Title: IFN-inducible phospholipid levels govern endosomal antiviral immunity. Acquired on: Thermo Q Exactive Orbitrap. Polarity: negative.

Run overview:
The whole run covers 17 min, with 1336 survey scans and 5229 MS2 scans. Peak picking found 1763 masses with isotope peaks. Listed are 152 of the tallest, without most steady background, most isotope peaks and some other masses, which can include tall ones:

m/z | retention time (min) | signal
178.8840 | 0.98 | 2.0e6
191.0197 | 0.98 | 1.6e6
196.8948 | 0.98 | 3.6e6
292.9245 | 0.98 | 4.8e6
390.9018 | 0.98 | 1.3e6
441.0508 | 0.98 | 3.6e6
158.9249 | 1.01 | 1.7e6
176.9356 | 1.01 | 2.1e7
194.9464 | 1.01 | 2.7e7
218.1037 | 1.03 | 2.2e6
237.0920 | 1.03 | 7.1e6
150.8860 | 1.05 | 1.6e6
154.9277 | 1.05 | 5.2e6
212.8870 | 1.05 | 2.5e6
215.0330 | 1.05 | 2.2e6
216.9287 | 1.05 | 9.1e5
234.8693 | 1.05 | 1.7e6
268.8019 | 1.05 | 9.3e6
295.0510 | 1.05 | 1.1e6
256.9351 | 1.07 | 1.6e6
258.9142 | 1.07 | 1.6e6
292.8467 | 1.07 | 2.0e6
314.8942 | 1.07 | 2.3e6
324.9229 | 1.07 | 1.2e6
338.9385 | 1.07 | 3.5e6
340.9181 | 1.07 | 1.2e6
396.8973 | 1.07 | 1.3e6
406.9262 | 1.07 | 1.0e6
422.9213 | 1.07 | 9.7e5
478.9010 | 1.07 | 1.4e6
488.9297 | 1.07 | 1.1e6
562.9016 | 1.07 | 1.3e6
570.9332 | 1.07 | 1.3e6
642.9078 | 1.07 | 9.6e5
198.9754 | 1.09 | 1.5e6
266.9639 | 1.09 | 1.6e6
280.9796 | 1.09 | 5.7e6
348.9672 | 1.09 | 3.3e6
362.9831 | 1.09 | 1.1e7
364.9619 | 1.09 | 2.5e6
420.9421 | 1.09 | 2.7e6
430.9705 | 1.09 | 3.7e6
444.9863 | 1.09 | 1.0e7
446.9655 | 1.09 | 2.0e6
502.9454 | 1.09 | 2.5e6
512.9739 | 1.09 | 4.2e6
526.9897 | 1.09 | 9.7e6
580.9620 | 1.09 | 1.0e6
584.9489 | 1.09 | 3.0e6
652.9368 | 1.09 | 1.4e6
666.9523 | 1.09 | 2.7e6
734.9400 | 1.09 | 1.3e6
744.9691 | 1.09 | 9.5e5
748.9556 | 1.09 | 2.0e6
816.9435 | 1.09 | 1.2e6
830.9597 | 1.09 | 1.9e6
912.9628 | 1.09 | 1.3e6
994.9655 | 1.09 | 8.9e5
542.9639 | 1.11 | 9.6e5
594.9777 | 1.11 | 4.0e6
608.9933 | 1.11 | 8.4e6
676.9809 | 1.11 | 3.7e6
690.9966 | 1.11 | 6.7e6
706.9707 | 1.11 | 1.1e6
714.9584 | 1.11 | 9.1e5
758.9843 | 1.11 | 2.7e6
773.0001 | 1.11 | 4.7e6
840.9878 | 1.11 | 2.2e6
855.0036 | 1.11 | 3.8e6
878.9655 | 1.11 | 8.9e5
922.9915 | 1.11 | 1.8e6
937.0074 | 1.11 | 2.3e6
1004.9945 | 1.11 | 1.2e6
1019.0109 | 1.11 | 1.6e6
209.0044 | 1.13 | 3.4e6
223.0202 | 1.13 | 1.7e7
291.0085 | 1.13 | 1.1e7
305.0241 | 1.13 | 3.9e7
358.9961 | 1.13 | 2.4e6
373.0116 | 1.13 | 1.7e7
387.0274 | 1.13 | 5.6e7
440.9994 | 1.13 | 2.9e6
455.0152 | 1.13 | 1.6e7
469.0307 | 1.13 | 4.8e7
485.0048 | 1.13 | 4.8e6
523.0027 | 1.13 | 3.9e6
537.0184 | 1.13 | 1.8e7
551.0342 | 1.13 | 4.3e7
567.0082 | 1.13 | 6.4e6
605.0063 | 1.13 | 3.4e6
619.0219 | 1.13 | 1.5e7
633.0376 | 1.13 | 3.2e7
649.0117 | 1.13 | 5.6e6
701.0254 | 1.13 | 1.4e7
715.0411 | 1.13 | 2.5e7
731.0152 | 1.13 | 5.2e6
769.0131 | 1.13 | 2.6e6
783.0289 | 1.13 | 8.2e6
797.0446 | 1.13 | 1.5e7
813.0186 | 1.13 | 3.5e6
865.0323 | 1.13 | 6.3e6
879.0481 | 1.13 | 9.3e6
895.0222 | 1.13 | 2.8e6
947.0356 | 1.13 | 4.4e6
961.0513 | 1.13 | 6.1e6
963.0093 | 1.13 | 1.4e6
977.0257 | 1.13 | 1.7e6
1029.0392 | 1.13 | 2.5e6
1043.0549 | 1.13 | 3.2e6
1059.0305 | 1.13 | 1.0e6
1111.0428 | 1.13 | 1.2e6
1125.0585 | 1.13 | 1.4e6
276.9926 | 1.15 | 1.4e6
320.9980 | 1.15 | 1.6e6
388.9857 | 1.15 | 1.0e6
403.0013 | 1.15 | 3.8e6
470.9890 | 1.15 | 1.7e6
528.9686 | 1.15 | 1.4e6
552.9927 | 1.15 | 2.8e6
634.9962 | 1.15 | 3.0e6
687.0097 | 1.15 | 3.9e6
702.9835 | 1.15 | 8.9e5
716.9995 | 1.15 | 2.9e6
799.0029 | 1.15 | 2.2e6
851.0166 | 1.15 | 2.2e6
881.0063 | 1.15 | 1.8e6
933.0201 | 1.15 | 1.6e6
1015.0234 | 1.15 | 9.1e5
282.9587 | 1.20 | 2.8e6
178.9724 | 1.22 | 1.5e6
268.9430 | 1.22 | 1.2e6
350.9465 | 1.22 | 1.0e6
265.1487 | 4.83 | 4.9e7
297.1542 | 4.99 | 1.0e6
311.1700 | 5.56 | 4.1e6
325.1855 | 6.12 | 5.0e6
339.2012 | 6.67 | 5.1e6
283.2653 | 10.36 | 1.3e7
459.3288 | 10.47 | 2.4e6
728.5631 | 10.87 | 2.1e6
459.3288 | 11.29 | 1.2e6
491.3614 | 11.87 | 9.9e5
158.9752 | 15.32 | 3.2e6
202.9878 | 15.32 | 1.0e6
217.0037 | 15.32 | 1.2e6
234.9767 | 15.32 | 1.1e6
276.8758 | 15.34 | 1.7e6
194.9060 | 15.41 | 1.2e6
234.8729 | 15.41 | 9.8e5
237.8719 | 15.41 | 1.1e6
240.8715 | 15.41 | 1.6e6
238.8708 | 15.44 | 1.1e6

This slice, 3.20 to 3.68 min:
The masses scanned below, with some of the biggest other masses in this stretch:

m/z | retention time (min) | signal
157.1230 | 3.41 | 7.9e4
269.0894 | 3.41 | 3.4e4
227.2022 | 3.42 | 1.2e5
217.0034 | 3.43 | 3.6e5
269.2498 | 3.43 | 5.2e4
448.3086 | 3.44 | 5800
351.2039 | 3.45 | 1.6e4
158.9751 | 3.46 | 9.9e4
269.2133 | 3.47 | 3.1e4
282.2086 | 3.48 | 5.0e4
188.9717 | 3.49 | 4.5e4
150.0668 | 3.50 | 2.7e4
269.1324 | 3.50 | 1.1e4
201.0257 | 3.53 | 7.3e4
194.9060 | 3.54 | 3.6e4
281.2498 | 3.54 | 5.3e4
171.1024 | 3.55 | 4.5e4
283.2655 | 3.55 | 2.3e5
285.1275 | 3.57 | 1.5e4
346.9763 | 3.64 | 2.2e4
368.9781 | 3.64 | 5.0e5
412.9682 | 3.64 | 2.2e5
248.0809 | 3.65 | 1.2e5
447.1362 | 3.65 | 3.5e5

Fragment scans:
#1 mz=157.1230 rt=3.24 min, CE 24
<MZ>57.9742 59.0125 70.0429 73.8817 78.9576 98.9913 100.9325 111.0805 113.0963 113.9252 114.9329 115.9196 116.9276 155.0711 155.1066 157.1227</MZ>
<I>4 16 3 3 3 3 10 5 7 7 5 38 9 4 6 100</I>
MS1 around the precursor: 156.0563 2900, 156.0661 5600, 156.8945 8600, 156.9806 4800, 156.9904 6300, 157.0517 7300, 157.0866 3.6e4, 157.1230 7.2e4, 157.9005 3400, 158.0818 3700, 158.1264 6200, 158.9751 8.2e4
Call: Formula: undetermined. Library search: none. The spectrum may be mixed.

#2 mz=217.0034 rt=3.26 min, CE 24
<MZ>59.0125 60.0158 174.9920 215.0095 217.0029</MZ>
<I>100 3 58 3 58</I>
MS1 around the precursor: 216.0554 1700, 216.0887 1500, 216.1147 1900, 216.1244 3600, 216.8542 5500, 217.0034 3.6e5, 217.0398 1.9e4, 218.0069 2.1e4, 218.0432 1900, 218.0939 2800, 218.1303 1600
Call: Mass differences fit C2H2O to 174.9920. Formula candidates: C5H5N4O4S-, score 0.65. Top candidate: [M-H]- of C5H6N4O4S. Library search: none.

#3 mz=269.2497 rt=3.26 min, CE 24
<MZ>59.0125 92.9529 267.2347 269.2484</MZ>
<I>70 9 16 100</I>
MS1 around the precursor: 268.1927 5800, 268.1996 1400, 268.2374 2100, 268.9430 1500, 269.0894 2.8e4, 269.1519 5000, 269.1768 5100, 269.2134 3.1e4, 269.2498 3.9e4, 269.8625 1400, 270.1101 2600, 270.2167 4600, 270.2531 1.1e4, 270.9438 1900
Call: Likely formula C17H34O2 ([M-H]-, ion C17H33O2-). Confidence 0.82. The spectrum may be mixed.
Assigned peaks:
  59.0125 C2H3O2-
  269.2484 C17H33O2- (precursor)
Structure candidates for C17H34O2 [M-H]-, most likely first:
  17-hydroxyheptadecanal, O=CCCCCCCCCCCCCCCCCO: 0.06
  heptadec-4-ene-1,2-diol, CCCCCCCCCCCCC=CCC(O)CO: 0.06
  17-hydroxyheptadecan-2-one, CC(=O)CCCCCCCCCCCCCCCO: 0.06
  something else: 0.82

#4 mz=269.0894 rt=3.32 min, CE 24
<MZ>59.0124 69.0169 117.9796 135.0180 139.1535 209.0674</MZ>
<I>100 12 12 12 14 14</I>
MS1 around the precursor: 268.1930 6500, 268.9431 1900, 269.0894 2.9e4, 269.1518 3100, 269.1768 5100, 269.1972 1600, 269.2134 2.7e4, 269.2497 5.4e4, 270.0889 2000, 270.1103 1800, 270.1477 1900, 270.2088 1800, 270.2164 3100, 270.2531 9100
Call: Formula candidates: C10H13N4O5-, score 0.43. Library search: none. The spectrum may be mixed.

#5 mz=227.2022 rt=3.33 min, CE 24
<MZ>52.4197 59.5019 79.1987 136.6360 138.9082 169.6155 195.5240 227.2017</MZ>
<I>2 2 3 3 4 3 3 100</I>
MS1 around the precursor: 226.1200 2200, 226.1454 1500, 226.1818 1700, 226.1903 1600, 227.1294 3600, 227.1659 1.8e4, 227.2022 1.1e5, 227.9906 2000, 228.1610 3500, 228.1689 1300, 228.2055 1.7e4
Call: The ion is C14H27O2-. A better scan would help confirm this.

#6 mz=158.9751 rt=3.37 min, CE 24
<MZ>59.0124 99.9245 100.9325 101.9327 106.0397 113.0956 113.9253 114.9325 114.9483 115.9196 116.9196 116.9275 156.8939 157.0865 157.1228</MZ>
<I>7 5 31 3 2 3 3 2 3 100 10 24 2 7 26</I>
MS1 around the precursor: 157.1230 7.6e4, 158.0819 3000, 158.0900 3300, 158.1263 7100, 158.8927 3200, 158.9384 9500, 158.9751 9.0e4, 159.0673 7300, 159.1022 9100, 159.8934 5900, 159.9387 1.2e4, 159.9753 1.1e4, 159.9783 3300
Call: Reads as inorganic or metal-containing ion. Confidence 0.80.

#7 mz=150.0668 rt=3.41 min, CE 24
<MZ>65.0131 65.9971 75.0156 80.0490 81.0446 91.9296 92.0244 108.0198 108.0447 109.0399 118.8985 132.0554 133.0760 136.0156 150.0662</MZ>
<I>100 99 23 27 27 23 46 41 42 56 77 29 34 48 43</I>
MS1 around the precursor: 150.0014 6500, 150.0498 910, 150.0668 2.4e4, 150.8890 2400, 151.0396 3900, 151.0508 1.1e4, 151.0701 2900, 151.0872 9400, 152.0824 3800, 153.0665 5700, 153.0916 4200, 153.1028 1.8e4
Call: Mass differences fit H2O to 132.0554, C3H6 to 108.0198. Formula: undetermined. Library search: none.

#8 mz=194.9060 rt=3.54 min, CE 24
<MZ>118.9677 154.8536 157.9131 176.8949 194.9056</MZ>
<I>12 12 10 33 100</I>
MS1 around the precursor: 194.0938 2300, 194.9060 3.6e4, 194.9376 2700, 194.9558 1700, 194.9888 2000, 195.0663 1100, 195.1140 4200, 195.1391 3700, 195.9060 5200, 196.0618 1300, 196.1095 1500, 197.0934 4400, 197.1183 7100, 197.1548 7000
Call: Reads as inorganic or metal-containing ion. Confidence 0.65.

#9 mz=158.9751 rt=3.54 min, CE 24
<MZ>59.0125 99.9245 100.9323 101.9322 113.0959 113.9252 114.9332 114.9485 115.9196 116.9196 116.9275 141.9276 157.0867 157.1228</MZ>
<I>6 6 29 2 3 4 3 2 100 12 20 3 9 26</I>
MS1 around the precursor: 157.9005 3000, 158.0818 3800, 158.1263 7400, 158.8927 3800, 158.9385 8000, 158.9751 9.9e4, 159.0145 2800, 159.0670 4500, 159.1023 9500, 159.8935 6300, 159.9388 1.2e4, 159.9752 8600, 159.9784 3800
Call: Reads as inorganic or metal-containing ion. Confidence 0.80.

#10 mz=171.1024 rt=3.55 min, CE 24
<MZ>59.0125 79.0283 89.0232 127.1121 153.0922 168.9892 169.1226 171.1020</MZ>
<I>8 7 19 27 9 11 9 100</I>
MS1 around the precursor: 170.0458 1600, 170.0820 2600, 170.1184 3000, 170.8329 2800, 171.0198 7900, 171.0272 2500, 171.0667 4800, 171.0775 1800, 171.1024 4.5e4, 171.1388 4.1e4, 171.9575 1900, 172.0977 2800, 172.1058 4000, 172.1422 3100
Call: Tentative composition C9H15O3-. A better scan would help confirm this. Confidence 0.76. The spectrum may be mixed.
Assigned peaks:
  59.0125 C2H3O2-
  89.0232 C3H5O3- loss of C6H10
  127.1121 C8H15O- loss of CO2
  153.0922 C9H13O2- loss of H2O
  171.1020 C9H15O3- (precursor)

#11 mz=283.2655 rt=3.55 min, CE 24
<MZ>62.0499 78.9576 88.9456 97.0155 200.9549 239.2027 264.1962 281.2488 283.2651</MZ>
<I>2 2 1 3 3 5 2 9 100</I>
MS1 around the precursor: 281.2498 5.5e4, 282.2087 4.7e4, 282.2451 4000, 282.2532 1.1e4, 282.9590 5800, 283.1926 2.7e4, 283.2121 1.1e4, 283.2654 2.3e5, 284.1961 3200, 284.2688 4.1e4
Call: Likely formula C18H36O2 ([M-H]-, ion C18H35O2-).

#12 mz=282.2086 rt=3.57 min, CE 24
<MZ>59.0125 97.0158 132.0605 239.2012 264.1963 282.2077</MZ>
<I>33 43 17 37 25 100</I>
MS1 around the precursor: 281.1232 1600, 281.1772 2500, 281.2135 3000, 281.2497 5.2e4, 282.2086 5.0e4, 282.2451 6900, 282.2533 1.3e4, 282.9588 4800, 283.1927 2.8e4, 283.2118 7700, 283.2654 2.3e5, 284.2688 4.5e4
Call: The ion is C16H28NO3-. Confidence 0.98.
Assigned peaks:
  59.0125 C2H3O2-
  239.2012 C15H27O2- loss of HNCO
  264.1963 C16H26NO2- loss of H2O
  282.2077 C16H28NO3- (precursor)

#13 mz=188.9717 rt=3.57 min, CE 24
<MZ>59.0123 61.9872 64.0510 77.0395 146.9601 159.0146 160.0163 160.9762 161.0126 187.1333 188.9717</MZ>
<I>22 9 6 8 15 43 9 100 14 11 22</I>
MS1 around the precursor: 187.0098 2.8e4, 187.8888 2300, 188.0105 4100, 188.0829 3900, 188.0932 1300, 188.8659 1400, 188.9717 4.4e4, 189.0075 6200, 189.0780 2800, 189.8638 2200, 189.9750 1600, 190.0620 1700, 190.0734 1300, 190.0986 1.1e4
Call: Mass differences fit CO to 160.9762, C2H2O to 146.9601. Formula: undetermined. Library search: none.

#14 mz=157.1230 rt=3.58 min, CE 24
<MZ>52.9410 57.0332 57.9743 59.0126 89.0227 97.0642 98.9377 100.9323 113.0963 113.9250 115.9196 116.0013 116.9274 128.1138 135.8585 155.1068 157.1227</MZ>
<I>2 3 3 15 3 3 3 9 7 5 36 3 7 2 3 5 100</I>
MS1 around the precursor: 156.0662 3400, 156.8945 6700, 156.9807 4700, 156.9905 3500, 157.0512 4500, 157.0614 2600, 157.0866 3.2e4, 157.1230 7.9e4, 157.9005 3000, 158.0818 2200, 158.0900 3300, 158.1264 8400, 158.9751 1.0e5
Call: Tentative composition C9H17O2-.

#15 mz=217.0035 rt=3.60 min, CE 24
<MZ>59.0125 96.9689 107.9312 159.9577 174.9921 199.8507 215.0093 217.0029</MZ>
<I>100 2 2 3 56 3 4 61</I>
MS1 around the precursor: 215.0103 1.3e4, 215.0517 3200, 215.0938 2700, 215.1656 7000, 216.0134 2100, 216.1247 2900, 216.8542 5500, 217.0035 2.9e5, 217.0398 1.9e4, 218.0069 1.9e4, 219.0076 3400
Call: Mass differences fit C2H2O to 174.9921. Formula candidates: C4H11O6P2-, score 0.51; C5H5N4O4S-, score 0.45. Top candidate: [M-H]- of C4H12O6P2. Under C4H11O6P2-: fragments: 174.9921 C2H9O5P2-, 59.0125 C2H3O2-. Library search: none.

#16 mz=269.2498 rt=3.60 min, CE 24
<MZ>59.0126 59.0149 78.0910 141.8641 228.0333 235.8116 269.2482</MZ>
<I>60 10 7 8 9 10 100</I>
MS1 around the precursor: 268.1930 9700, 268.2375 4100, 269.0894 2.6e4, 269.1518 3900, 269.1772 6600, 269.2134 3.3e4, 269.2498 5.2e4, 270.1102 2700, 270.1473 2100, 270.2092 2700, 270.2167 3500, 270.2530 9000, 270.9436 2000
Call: Likely formula C17H34O2 ([M-H]-, ion C17H33O2-). A better scan would help confirm this. Confidence 0.91. The spectrum may be mixed.
Assigned peaks:
  59.0126 C2H3O2-
  59.0149 C2H3O2-
  269.2482 C17H33O2- (precursor)

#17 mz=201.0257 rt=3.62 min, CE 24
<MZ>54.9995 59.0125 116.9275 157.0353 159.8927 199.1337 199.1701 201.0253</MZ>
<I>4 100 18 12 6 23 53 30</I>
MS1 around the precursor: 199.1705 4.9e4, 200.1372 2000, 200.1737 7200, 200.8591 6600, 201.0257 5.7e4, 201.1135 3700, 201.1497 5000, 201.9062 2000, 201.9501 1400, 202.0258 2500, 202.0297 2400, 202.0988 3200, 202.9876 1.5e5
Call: Mass differences fit CO2 to 157.0353. Formula: undetermined. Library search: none.

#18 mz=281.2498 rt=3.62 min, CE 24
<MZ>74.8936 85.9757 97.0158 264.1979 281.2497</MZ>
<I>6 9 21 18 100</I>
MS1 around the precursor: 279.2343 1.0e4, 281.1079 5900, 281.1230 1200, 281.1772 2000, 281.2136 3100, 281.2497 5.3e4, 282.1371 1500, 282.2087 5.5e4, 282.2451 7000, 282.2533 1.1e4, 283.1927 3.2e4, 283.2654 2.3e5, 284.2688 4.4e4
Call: Tentative composition C18H33O2-. A better scan would help confirm this.

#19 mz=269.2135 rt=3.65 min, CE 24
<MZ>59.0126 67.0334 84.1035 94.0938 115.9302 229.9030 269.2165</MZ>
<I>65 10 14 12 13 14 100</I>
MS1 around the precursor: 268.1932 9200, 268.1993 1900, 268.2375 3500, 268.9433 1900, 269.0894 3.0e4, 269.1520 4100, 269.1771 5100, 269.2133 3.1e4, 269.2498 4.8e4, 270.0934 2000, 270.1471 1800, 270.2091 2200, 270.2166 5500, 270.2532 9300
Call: Formula candidates: C16H29O3-, score 0.29. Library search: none. The spectrum may be mixed.

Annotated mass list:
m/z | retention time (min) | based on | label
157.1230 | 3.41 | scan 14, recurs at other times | tentatively C9H17O2- (perhaps background, or a peak's tail)
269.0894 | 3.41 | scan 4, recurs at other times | unknown (perhaps background, or a peak's tail)
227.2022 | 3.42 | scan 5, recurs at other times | probably C14H27O2- (perhaps background, or a peak's tail)
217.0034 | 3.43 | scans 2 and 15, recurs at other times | unknown (perhaps background, or a peak's tail)
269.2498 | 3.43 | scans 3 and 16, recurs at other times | probably C17H34O2 [M-H]- (the spectrum may be mixed) (perhaps background, or a peak's tail)
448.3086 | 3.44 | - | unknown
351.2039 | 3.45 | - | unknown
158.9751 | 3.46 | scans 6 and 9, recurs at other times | probably an inorganic or metal-containing ion (perhaps background, or a peak's tail)
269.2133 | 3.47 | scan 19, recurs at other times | unknown (perhaps background, or a peak's tail)
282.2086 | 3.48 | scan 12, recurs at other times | C16H28NO3- (perhaps background, or a peak's tail)
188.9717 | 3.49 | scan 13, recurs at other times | unknown (perhaps background, or a peak's tail)
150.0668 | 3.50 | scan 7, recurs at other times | unknown (perhaps background, or a peak's tail)
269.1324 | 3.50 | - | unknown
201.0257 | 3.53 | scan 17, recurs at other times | unknown (perhaps background, or a peak's tail)
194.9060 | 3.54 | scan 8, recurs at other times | probably an inorganic or metal-containing ion (perhaps background, or a peak's tail)
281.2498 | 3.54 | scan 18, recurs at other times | tentatively C18H33O2- (perhaps background, or a peak's tail)
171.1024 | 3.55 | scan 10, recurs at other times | tentatively C9H15O3- (the spectrum may be mixed) (perhaps background, or a peak's tail)
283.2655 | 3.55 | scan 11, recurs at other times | probably C18H36O2 [M-H]- (perhaps background, or a peak's tail)
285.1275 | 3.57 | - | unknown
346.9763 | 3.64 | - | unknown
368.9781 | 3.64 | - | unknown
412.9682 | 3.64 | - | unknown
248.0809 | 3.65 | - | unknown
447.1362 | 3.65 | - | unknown